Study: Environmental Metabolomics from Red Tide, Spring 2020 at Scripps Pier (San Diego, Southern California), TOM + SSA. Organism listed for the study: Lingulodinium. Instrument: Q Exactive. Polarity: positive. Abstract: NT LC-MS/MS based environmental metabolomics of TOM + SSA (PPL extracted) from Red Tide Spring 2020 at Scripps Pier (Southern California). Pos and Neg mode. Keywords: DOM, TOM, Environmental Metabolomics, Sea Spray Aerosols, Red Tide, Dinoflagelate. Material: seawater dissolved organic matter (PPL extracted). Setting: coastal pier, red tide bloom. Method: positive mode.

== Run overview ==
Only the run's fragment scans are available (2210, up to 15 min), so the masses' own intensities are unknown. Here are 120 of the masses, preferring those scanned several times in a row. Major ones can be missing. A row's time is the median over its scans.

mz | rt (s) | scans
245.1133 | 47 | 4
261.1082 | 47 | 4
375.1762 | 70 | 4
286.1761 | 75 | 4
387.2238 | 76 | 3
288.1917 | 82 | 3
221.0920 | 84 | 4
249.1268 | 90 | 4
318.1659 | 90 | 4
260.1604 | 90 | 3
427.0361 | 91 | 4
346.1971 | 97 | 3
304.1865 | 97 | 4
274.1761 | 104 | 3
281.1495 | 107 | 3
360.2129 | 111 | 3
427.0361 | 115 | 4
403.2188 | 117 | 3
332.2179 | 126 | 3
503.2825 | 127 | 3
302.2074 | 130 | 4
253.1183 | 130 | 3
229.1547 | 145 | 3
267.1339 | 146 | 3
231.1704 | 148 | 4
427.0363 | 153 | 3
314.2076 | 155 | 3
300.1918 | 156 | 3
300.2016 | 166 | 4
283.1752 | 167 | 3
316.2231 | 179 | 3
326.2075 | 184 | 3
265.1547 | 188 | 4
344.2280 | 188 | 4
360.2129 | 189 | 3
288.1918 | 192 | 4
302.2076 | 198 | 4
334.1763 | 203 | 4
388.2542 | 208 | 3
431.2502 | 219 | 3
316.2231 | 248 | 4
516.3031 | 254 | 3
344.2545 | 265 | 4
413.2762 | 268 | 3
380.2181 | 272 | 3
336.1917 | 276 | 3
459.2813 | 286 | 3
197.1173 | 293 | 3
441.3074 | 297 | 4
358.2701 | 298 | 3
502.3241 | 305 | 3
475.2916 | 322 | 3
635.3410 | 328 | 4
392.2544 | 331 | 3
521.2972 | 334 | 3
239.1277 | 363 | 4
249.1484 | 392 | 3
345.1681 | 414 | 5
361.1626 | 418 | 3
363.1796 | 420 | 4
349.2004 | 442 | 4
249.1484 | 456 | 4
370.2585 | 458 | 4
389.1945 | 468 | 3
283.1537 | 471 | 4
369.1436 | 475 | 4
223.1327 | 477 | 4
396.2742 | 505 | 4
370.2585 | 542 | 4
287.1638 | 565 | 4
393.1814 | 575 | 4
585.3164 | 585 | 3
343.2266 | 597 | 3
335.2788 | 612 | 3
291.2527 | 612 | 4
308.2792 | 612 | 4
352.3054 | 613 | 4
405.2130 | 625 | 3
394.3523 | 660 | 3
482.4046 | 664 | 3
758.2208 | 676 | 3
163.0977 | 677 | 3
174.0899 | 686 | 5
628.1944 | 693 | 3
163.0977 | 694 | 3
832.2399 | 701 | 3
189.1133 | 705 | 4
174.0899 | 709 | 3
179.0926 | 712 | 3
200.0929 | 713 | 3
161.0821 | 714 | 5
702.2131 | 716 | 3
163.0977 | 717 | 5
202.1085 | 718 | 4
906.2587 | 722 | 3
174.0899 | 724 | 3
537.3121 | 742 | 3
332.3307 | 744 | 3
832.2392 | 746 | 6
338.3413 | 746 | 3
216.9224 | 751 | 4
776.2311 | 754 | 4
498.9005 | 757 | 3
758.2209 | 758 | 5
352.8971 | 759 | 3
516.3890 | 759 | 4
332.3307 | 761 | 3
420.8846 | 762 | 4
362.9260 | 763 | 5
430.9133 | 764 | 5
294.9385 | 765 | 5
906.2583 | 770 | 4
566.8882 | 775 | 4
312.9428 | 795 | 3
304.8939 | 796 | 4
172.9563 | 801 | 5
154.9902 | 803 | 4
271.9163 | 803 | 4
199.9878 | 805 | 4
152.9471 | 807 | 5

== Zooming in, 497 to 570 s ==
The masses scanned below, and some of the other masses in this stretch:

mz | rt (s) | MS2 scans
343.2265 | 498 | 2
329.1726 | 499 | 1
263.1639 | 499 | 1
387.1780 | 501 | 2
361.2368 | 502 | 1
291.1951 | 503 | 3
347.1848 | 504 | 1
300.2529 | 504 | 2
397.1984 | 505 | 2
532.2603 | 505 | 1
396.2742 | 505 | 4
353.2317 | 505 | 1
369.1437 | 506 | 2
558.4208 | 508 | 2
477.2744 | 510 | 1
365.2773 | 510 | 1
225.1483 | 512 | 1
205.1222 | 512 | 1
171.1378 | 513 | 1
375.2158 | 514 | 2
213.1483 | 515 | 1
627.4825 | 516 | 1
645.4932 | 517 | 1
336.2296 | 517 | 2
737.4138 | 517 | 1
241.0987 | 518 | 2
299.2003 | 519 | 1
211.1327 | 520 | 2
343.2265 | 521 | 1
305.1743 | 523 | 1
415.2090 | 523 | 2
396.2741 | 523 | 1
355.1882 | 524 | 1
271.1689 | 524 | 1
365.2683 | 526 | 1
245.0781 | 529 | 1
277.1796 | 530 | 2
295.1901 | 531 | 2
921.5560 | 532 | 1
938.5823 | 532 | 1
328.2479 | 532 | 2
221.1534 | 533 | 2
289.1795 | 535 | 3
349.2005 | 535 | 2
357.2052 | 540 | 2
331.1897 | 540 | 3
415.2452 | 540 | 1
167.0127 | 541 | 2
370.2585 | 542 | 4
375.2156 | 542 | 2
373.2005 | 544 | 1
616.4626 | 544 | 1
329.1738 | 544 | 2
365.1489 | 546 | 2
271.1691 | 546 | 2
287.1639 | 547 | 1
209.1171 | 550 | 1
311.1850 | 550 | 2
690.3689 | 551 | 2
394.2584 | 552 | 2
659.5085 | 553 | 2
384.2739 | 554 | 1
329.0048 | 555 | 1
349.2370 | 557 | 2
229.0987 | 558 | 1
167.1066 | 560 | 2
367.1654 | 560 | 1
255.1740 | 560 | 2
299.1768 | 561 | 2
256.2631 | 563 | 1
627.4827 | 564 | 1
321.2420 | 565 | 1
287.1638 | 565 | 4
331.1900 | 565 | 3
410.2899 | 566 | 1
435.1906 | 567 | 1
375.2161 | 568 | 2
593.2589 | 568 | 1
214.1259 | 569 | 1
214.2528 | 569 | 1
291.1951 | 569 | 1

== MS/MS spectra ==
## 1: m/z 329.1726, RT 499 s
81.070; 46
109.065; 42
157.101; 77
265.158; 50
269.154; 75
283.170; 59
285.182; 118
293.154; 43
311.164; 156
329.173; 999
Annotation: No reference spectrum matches. No formula scored well. Losses from the precursor: CO2 to 285.182, CH2O2 + H2O to 265.158. Low-mass fragments fit 157.101 C12H13+, 109.065 C7H9O+, 81.070 C6H9+.

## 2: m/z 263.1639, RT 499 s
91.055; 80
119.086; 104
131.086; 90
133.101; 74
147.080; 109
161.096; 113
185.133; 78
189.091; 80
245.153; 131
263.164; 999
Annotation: Composition C16H23O3+; not identified further.
Peak formulas, by exact mass:
  m/z 263.164 C16H23O3+ precursor
  m/z 245.153 C16H21O2+ (H2O lost)
  m/z 189.091 C12H13O2+ (C4H10O lost)
  m/z 185.133 C14H17+ (C2H6O3 lost)
  m/z 161.096 C11H13O+ (C5H10O2 lost)
  m/z 147.080 C10H11O+ (C6H12O2 lost)
  m/z 133.101 C10H13+ (C6H10O3 lost)
  m/z 131.086 C10H11+ (C6H12O3 lost)
  m/z 119.086 C9H11+ (C7H12O3 lost)
  m/z 91.055 C7H7+ (C9H16O3 lost)

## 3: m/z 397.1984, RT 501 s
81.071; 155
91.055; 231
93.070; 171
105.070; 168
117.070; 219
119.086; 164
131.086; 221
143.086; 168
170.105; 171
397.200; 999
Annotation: C22H30NaO5+; most likely C22H30O5 as [M+Na]+. No structure assigned.
Possible structures for C22H30O5 [M+Na]+ (probability):
  Cicaprost, CCC#CCC(C)C(O)C#CC1C(O)CC2CC(=CCOCC(=O)O)CC21, p=8%
  none of these, p=92%
Peak formulas, by exact mass:
  m/z 397.200 C22H30NaO5+ precursor
  m/z 143.086 C11H11+
  m/z 131.086 C10H11+
  m/z 119.086 C9H11+
  m/z 117.070 C9H9+
  m/z 105.070 C8H9+
  m/z 93.070 C7H9+
  m/z 91.055 C7H7+
  m/z 81.071 C6H9+

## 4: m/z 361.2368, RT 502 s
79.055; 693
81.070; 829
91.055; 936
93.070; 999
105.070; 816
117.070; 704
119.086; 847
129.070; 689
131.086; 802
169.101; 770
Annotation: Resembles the [M+H]+ spectrum of Hydrocortisone (CC12CCC(=O)C=C1CCC1C2C(O)CC2(C)C1CCC2(O)C(=O)CO, m/z 363.2166); the precursor differs by +CH2 -O. So [M+H]+ of C22H32O4. Treat the relationship as a lead only.
Peak formulas, by exact mass:
  m/z 169.101 C13H13+ (C9H20O4 lost)
  m/z 131.086 C10H11+
  m/z 129.070 C10H9+
  m/z 119.086 C9H11+
  m/z 117.070 C9H9+
  m/z 105.070 C8H9+
  m/z 93.070 C7H9+
  m/z 91.055 C7H7+
  m/z 81.070 C6H9+
  m/z 79.055 C6H7+

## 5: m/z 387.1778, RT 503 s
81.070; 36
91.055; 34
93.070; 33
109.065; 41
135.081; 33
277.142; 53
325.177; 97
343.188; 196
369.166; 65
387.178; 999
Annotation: C20H28NaO6+; most likely C20H28O6 as [M+Na]+. No structure assigned.
Peak formulas, by exact mass:
  m/z 387.178 C20H28NaO6+ precursor
  m/z 369.166 C20H26NaO5+ (H2O lost)
  m/z 343.188 C19H28NaO4+ (CO2 lost)
  m/z 325.177 C19H26NaO3+ (CH2O3 lost)
  m/z 277.142 C14H22NaO4+ (C6H6O2 lost)
  m/z 135.081 C9H11O+
  m/z 109.065 C7H9O+
  m/z 93.070 C7H9+
  m/z 91.055 C7H7+
  m/z 81.070 C6H9+

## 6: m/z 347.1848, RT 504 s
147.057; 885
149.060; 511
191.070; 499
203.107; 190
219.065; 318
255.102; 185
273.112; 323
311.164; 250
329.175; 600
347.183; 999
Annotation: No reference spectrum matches. No formula scored well. Losses from the precursor: H2O to 329.175, 2 H2O to 311.164.

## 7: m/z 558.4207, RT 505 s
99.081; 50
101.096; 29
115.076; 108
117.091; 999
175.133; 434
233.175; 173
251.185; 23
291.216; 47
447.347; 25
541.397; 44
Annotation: [M+NH4]+ of C27H56O10; best candidate, uncertain: PPG (9), CC(O)COC(C)COC(C)COC(C)COC(C)COC(C)COC(C)COC(C)COC(C)CO. Class: Organooxygen compounds.
Possible structures for C27H56O10 [M+NH4]+ (probability):
  PPG (9), CC(O)COC(C)COC(C)COC(C)COC(C)COC(C)COC(C)COC(C)COC(C)CO, p=67%
  none of these, p=33%
Peak formulas, by exact mass:
  m/z 541.397 C27H57O10+ (NH3 lost)
  m/z 233.175 C12H25O4+
  m/z 175.133 C9H19O3+
  m/z 117.091 C6H13O2+
  m/z 115.076 C6H11O2+
  m/z 99.081 C6H11O+

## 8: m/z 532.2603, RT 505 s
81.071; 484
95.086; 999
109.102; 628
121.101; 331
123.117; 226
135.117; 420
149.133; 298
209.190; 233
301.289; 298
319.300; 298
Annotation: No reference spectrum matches. No formula scored well. Low-mass fragments fit 149.133 C11H17+, 135.117 C10H15+, 123.117 C9H15+, 121.101 C9H13+, 109.102 C8H13+, 95.086 C7H11+, 81.071 C6H9+.

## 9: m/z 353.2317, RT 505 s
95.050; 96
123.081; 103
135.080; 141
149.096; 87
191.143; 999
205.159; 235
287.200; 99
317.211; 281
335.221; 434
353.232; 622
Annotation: Composition C20H33O5+; not identified further.
Peak formulas, by exact mass:
  m/z 353.232 C20H33O5+ precursor
  m/z 335.221 C20H31O4+ (H2O lost)
  m/z 317.211 C20H29O3+ (2 H2O lost)
  m/z 287.200 C19H27O2+
  m/z 205.159 C14H21O+ (C6H12O4 lost)
  m/z 191.143 C13H19O+ (C7H14O4 lost)
  m/z 149.096 C10H13O+
  m/z 135.080 C9H11O+
  m/z 123.081 C8H11O+
  m/z 95.050 C6H7O+

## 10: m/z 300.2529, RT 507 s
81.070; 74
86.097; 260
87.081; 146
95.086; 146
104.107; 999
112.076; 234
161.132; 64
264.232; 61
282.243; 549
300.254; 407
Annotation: C17H34NO3+; most likely C17H33NO3 as [M+H]+. No structure assigned.
Peak formulas, by exact mass:
  m/z 300.254 C17H34NO3+ precursor
  m/z 282.243 C17H32NO2+ (H2O lost)
  m/z 264.232 C17H30NO+ (2 H2O lost)
  m/z 161.132 C12H17+
  m/z 112.076 C6H10NO+ (C11H24O2 lost)
  m/z 104.107 C5H14NO+ (C12H20O2 lost)
  m/z 95.086 C7H11+
  m/z 87.081 C5H11O+
  m/z 86.097 C5H12N+
  m/z 81.070 C6H9+

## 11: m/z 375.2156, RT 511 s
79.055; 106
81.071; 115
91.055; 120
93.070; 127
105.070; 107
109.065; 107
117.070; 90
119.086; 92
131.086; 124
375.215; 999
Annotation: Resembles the [M+H]+ spectrum of Bufarenogin (CC12CCC(O)CC1CCC1C2C(=O)C(O)C2(C)C(c3ccc(=O)oc3)CCC12O, m/z 417.2272); the precursor differs by -C2H2O. Ion C22H31O5+, neutral C22H30O5. Treat the relationship as a lead only.
Peak formulas, by exact mass:
  m/z 375.215 C22H31O5+ precursor
  m/z 131.086 C10H11+
  m/z 119.086 C9H11+
  m/z 117.070 C9H9+
  m/z 109.065 C7H9O+
  m/z 105.070 C8H9+
  m/z 93.070 C7H9+
  m/z 91.055 C7H7+
  m/z 81.071 C6H9+
  m/z 79.055 C6H7+

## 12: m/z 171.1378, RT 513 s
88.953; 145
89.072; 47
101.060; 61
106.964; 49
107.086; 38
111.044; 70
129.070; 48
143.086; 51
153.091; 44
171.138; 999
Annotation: C10H19O2+; most likely C10H18O2 as [M+H]+. No structure assigned.

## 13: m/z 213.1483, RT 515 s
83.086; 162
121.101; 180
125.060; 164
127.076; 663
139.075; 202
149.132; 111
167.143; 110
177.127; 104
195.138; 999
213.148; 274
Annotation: C12H21O3+; most likely C12H20O3 as [M+H]+. No structure assigned.
Peak formulas, by exact mass:
  m/z 213.148 C12H21O3+ precursor
  m/z 195.138 C12H19O2+ (H2O lost)
  m/z 177.127 C12H17O+ (2 H2O lost)
  m/z 167.143 C11H19O+ (CH2O2 lost)
  m/z 149.132 C11H17+ (CH2O2 + H2O lost)
  m/z 139.075 C8H11O2+ (C4H10O lost)
  m/z 127.076 C7H11O2+ (C5H10O lost)
  m/z 125.060 C7H9O2+ (C5H12O lost)
  m/z 121.101 C9H13+ (C3H8O3 lost)
  m/z 83.086 C6H11+ (C6H10O3 lost)

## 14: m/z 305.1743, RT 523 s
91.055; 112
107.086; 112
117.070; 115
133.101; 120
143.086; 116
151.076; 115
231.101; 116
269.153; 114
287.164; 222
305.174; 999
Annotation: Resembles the [M+H-H2O]+ spectrum of 12,15-dihydroxy-7-methyl-8-oxabicyclo[11.3.0]hexadeca-2,10-dien-9-one (CC1CCCC=CC2CC(O)CC2C(O)C=CC(=O)O1, m/z 263.1642); the precursor differs by +C2H2O. That gives C18H25O4+. Probably an acetyl group added; the site is not known. Treat the relationship as a lead only.
Peak formulas, by exact mass:
  m/z 305.174 C18H25O4+ precursor
  m/z 287.164 C18H23O3+ (H2O lost)
  m/z 269.153 C18H21O2+ (2 H2O lost)
  m/z 151.076 C9H11O2+ (C9H14O2 lost)
  m/z 143.086 C11H11+ (C7H14O4 lost)
  m/z 133.101 C10H13+ (C8H12O4 lost)
  m/z 117.070 C9H9+ (C9H16O4 lost)
  m/z 107.086 C8H11+ (C10H14O4 lost)
  m/z 91.055 C7H7+

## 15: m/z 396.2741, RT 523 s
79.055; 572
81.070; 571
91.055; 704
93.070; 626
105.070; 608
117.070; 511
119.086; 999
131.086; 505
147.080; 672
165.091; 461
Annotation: Composition C22H38NO5+; not identified further.
Peak formulas, by exact mass:
  m/z 165.091 C10H13O2+
  m/z 147.080 C10H11O+
  m/z 131.086 C10H11+
  m/z 119.086 C9H11+
  m/z 117.070 C9H9+
  m/z 105.070 C8H9+
  m/z 93.070 C7H9+
  m/z 91.055 C7H7+
  m/z 81.070 C6H9+
  m/z 79.055 C6H7+

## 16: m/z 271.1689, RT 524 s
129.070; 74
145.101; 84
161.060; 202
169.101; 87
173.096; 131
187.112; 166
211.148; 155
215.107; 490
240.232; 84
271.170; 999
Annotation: Composition C18H23O2+; not identified further.
Peak formulas, by exact mass:
  m/z 271.170 C18H23O2+ precursor
  m/z 215.107 C14H15O2+ (C4H8 lost)
  m/z 211.148 C16H19+ (C2H4O2 lost)
  m/z 187.112 C13H15O+ (C5H8O lost)
  m/z 173.096 C12H13O+ (C6H10O lost)
  m/z 169.101 C13H13+ (C5H10O2 lost)
  m/z 161.060 C10H9O2+ (C8H14 lost)
  m/z 145.101 C11H13+ (C7H10O2 lost)
  m/z 129.070 C10H9+ (C8H14O2 lost)

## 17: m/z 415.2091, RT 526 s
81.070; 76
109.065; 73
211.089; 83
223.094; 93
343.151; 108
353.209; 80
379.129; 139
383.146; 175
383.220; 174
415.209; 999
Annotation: C22H32NaO6+; most likely C22H32O6 as [M+Na]+. No structure assigned.
Possible structures for C22H32O6 [M+Na]+ (probability):
  Blinin, CC(=O)OCC12CCC(C)C(C)(CCC3=CC(=O)OC3)C1CC(O)C=C2CO, p=5%
  10-hydroperoxy-h4-neuroprostane, CCC=CCC1C2CC(OO2)C1C=CC(CC=CCC=CCCC(=O)O)OO, p=5%
  none of these, p=90%
Peak formulas, by exact mass:
  m/z 415.209 C22H32NaO6+ precursor
  m/z 353.209 C21H30NaO3+ (CH2O3 lost)
  m/z 343.151 C18H24NaO5+ (C4H8O lost)
  m/z 223.094 C10H16NaO4+ (C12H16O2 lost)
  m/z 109.065 C7H9O+
  m/z 81.070 C6H9+

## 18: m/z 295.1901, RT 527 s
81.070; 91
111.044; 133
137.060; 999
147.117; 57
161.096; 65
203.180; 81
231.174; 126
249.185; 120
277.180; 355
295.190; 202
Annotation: C17H27O4+; most likely C17H26O4 as [M+H]+. No structure assigned.
Peak formulas, by exact mass:
  m/z 295.190 C17H27O4+ precursor
  m/z 277.180 C17H25O3+ (H2O lost)
  m/z 249.185 C16H25O2+ (CH2O2 lost)
  m/z 231.174 C16H23O+ (CH2O2 + H2O lost)
  m/z 203.180 C15H23+ (C2H4O4 lost)
  m/z 161.096 C11H13O+ (C6H14O3 lost)
  m/z 147.117 C11H15+ (C6H12O4 lost)
  m/z 137.060 C8H9O2+ (C9H18O2 lost)
  m/z 111.044 C6H7O2+ (C11H20O2 lost)
  m/z 81.070 C6H9+

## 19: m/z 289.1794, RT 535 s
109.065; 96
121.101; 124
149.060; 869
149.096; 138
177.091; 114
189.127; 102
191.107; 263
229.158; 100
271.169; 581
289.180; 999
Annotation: Composition C18H25O3+; not identified further.
Peak formulas, by exact mass:
  m/z 289.180 C18H25O3+ precursor
  m/z 271.169 C18H23O2+ (H2O lost)
  m/z 229.158 C16H21O+ (C2H4O2 lost)
  m/z 191.107 C12H15O2+ (C6H10O lost)
  m/z 189.127 C13H17O+ (C5H8O2 lost)
  m/z 177.091 C11H13O2+ (C7H12O lost)
  m/z 149.096 C10H13O+ (C8H12O2 lost)
  m/z 149.060 C9H9O2+ (C9H16O lost)
  m/z 121.101 C9H13+ (C9H12O3 lost)
  m/z 109.065 C7H9O+ (C11H16O2 lost)

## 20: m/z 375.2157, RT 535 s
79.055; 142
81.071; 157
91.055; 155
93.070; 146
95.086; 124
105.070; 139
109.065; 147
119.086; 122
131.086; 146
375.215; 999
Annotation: C20H32NaO5+; most likely C20H32O5 as [M+Na]+. No structure assigned. Another ion of the same compound would help confirm this.
Peak formulas, by exact mass:
  m/z 375.215 C20H32NaO5+ precursor
  m/z 131.086 C10H11+
  m/z 119.086 C9H11+
  m/z 109.065 C7H9O+
  m/z 105.070 C8H9+
  m/z 95.086 C7H11+
  m/z 93.070 C7H9+
  m/z 91.055 C7H7+
  m/z 81.071 C6H9+
  m/z 79.055 C6H7+

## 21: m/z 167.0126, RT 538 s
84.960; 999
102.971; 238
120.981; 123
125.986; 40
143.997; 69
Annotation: Reads as inorganic or metal-containing ion.

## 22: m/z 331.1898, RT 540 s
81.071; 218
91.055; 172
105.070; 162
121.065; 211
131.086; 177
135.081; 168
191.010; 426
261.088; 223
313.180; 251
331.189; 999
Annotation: Composition C20H27O4+; not identified further.
Peak formulas, by exact mass:
  m/z 331.189 C20H27O4+ precursor
  m/z 313.180 C20H25O3+ (H2O lost)
  m/z 135.081 C9H11O+ (C11H16O3 lost)
  m/z 131.086 C10H11+
  m/z 121.065 C8H9O+
  m/z 105.070 C8H9+
  m/z 91.055 C7H7+
  m/z 81.071 C6H9+

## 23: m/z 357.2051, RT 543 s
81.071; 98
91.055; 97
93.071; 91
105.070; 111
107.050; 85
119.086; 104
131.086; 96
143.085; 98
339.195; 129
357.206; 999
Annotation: Ion formula probably C22H29O4+.
Peak formulas, by exact mass:
  m/z 357.206 C22H29O4+ precursor
  m/z 339.195 C22H27O3+ (H2O lost)
  m/z 143.085 C11H11+
  m/z 131.086 C10H11+
  m/z 119.086 C9H11+
  m/z 107.050 C7H7O+
  m/z 105.070 C8H9+
  m/z 93.071 C7H9+
  m/z 91.055 C7H7+
  m/z 81.071 C6H9+

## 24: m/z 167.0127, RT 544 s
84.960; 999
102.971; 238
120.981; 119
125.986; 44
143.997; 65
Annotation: Reads as inorganic or metal-containing ion.

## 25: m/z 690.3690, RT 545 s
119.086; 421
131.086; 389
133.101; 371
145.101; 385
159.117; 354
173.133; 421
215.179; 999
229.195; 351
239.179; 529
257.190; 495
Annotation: Ion formula probably C33H56NO14+.
Peak formulas, by exact mass:
  m/z 257.190 C18H25O+
  m/z 239.179 C18H23+
  m/z 229.195 C17H25+
  m/z 215.179 C16H23+
  m/z 173.133 C13H17+
  m/z 159.117 C12H15+
  m/z 145.101 C11H13+
  m/z 133.101 C10H13+
  m/z 131.086 C10H11+
  m/z 119.086 C9H11+

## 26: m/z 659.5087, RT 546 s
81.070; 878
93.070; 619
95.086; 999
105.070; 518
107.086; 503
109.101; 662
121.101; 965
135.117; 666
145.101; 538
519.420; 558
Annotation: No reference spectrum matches. No formula scored well. Low-mass fragments fit 145.101 C11H13+, 135.117 C10H15+, 121.101 C9H13+, 109.101 C8H13+, 107.086 C8H11+, 105.070 C8H9+, 95.086 C7H11+, 93.070 C7H9+, 81.070 C6H9+.

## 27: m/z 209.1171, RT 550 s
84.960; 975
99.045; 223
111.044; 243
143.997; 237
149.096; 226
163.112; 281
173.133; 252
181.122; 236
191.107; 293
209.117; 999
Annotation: Composition C12H17O3+; not identified further.
Peak formulas, by exact mass:
  m/z 209.117 C12H17O3+ precursor
  m/z 191.107 C12H15O2+ (H2O lost)
  m/z 181.122 C11H17O2+ (CO lost)
  m/z 163.112 C11H15O+ (CH2O2 lost)
  m/z 149.096 C10H13O+ (C2H4O2 lost)
  m/z 111.044 C6H7O2+ (C6H10O lost)
  m/z 99.045 C5H7O2+ (C7H10O lost)

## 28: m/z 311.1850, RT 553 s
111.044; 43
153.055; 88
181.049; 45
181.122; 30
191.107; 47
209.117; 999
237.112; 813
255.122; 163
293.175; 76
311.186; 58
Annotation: C17H27O5+; most likely C17H26O5 as [M+H]+. No structure assigned.
Peak formulas, by exact mass:
  m/z 311.186 C17H27O5+ precursor
  m/z 293.175 C17H25O4+ (H2O lost)
  m/z 255.122 C13H19O5+ (C4H8 lost)
  m/z 237.112 C13H17O4+ (C4H10O lost)
  m/z 209.117 C12H17O3+ (C5H10O2 lost)
  m/z 191.107 C12H15O2+ (C5H12O3 lost)
  m/z 181.049 C9H9O4+ (C8H18O lost)
  m/z 153.055 C8H9O3+ (C9H18O2 lost)
  m/z 111.044 C6H7O2+

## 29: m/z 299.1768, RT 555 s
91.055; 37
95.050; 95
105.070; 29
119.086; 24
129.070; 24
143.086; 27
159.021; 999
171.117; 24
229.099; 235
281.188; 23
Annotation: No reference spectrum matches. Tentative formulas, best first: C16H28O3P+ 0.72. The first would be C16H27O3P as [M+H]+. Under C16H28O3P+: assigned ions: 229.099 C11H18O3P+, 159.021 C6H8O3P+.

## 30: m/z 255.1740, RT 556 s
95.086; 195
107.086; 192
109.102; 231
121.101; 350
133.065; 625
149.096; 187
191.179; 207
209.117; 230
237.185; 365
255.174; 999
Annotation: Ion formula probably C18H23O+.
Peak formulas, by exact mass:
  m/z 255.174 C18H23O+ precursor
  m/z 149.096 C10H13O+ (C8H10 lost)
  m/z 133.065 C9H9O+ (C9H14 lost)
  m/z 121.101 C9H13+ (C9H10O lost)
  m/z 109.102 C8H13+ (C10H10O lost)
  m/z 107.086 C8H11+ (C10H12O lost)
  m/z 95.086 C7H11+ (C11H12O lost)

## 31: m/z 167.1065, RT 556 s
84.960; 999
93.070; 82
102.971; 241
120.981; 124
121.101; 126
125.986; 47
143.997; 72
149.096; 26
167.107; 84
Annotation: Ion formula probably C10H15O2+. Some main peaks are unassigned, so the spectrum may be mixed.

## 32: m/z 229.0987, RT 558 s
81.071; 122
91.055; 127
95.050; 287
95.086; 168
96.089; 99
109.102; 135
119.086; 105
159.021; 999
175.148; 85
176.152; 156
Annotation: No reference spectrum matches. No formula scored well. Low-mass fragments fit 119.086 C9H11+, 109.102 C8H13+, 95.086 C7H11+, 95.050 C6H7O+, 91.055 C7H7+, 81.071 C6H9+.

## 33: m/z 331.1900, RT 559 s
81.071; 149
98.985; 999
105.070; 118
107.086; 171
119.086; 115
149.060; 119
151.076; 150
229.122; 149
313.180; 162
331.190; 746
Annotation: Composition C20H27O4+; not identified further.
Peak formulas, by exact mass:
  m/z 331.190 C20H27O4+ precursor
  m/z 313.180 C20H25O3+ (H2O lost)
  m/z 229.122 C15H17O2+ (C5H10O2 lost)
  m/z 151.076 C9H11O2+ (C11H16O2 lost)
  m/z 149.060 C9H9O2+ (C11H18O2 lost)
  m/z 119.086 C9H11+
  m/z 107.086 C8H11+
  m/z 105.070 C8H9+
  m/z 81.071 C6H9+

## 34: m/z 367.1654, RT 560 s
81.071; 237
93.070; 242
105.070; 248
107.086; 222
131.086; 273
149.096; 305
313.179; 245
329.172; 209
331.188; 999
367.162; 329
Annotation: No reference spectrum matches. No formula scored well. Low-mass fragments fit 149.096 C10H13O+, 131.086 C10H11+, 107.086 C8H11+, 105.070 C8H9+, 93.070 C7H9+, 81.071 C6H9+.

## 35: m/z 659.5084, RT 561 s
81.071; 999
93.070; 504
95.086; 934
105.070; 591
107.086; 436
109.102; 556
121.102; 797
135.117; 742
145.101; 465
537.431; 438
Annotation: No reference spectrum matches. No formula scored well. Low-mass fragments fit 145.101 C11H13+, 135.117 C10H15+, 121.102 C9H13+, 109.102 C8H13+, 107.086 C8H11+, 105.070 C8H9+, 95.086 C7H11+, 93.070 C7H9+, 81.071 C6H9+.

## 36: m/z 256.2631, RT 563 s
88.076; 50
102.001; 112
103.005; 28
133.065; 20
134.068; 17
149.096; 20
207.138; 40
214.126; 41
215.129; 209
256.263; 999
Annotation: Ion formula probably C16H34NO+. The call may need more than this one scan.

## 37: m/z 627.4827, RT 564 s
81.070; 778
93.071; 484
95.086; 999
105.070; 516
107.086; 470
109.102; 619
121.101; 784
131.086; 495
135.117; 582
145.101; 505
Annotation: C36H67O8+; most likely C36H66O8 as [M+H]+. No structure assigned.
Peak formulas, by exact mass:
  m/z 145.101 C11H13+
  m/z 135.117 C10H15+
  m/z 131.086 C10H11+
  m/z 121.101 C9H13+
  m/z 109.102 C8H13+
  m/z 107.086 C8H11+
  m/z 105.070 C8H9+
  m/z 95.086 C7H11+
  m/z 93.071 C7H9+
  m/z 81.070 C6H9+

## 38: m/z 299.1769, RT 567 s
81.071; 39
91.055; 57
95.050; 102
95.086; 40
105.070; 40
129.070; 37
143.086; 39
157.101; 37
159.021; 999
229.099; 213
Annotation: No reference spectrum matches. Tentative formulas, best first: C16H28O3P+ 0.72. The first would be C16H27O3P as [M+H]+. Under C16H28O3P+: assigned ions: 229.099 C11H18O3P+, 159.021 C6H8O3P+, 105.070 C8H9+, 95.086 C7H11+, 91.055 C7H7+.

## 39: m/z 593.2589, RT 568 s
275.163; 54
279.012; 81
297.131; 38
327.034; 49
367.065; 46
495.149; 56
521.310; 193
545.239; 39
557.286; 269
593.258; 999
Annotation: Ion formula probably C30H41O12+.

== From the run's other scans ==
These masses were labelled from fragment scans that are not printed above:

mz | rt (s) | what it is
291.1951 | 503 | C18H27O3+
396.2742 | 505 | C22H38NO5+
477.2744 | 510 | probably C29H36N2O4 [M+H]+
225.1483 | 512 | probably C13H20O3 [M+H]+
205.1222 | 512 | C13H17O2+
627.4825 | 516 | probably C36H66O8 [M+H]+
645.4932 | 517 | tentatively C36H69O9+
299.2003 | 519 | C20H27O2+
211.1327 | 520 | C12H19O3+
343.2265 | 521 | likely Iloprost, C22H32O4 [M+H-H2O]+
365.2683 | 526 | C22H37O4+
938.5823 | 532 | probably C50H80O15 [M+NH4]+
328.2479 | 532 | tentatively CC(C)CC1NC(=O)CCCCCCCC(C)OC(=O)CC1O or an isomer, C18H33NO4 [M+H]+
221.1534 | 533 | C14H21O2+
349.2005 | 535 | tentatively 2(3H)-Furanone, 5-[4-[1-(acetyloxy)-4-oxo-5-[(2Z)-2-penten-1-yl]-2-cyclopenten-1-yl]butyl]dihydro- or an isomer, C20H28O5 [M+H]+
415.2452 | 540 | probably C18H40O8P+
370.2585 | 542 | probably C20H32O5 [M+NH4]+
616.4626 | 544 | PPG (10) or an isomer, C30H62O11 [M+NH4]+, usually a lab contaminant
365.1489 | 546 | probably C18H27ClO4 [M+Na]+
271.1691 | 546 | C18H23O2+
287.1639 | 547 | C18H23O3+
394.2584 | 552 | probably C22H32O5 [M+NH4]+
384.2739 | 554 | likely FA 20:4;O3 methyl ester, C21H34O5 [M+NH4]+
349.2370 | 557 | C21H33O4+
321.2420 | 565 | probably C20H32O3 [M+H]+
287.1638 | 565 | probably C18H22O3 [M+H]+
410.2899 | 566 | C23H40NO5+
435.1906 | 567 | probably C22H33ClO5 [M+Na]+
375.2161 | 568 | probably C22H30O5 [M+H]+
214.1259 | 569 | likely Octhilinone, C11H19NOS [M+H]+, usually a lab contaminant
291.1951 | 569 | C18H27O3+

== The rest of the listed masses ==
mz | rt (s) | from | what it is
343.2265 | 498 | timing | probably [M+H-H2O]+ of the molecule that gives 361.2368 (C22H32O4)
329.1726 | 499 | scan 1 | unknown
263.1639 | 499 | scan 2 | C16H23O3+
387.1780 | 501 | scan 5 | probably C20H28O6 [M+Na]+
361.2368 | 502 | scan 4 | probably C22H32O4 [M+H]+
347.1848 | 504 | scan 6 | unknown
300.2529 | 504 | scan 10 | probably C17H33NO3 [M+H]+
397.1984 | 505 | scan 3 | probably C22H30O5 [M+Na]+
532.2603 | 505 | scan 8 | unknown
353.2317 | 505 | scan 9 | C20H33O5+
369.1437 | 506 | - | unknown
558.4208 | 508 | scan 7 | tentatively PPG (9), C27H56O10 [M+NH4]+, usually a lab contaminant
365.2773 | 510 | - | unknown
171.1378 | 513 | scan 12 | probably C10H18O2 [M+H]+
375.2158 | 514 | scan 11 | probably C22H30O5 [M+H]+
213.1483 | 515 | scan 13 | probably C12H20O3 [M+H]+
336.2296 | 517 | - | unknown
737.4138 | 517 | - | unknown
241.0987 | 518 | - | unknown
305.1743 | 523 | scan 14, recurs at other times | C18H25O4+ (perhaps background, or a peak's tail)
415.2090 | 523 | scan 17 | probably C22H32O6 [M+Na]+
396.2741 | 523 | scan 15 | C22H38NO5+
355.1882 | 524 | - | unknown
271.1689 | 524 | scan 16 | C18H23O2+
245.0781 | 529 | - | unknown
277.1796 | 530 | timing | probably [M+H-H2O]+ of the molecule that gives 295.1901 (C17H26O4)
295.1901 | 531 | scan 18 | probably C17H26O4 [M+H]+
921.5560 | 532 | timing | probably [M+H]+ of the molecule that gives 938.5823 (C50H80O15)
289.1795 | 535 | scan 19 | C18H25O3+
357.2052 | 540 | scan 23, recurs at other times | tentatively C22H29O4+ (perhaps background, or a peak's tail)
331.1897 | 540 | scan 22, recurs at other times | C20H27O4+ (perhaps background, or a peak's tail)
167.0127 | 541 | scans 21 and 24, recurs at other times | probably an inorganic or metal-containing ion (perhaps background, or a peak's tail)
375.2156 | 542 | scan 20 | probably C20H32O5 [M+Na]+
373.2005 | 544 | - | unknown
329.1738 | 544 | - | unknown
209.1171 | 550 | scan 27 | C12H17O3+
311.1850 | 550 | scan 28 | probably C17H26O5 [M+H]+
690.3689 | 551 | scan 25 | tentatively C33H56NO14+
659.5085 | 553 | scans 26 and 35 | unknown
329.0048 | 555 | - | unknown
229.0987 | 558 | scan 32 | unknown
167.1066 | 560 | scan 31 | tentatively C10H15O2+ (the spectrum may be mixed)
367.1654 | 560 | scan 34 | unknown
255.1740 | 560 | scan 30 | tentatively C18H23O+
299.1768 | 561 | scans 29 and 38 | unknown
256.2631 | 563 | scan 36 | tentatively C16H34NO+
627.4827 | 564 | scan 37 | probably C36H66O8 [M+H]+
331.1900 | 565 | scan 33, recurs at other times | C20H27O4+ (perhaps background, or a peak's tail)
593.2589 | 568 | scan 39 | tentatively C30H41O12+
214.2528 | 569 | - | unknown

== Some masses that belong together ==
- At 502 s, 2 masses probably come from one molecule, C22H32O4: 361.2368 [M+H]+ and 343.2265 [M+H-H2O]+.
- At 531 s, 2 masses probably come from one molecule, C17H26O4: 295.1901 [M+H]+ and 277.1796 [M+H-H2O]+.
- At 532 s, 2 masses probably come from one molecule, C50H80O15: 938.5823 [M+NH4]+ and 921.5560 [M+H]+.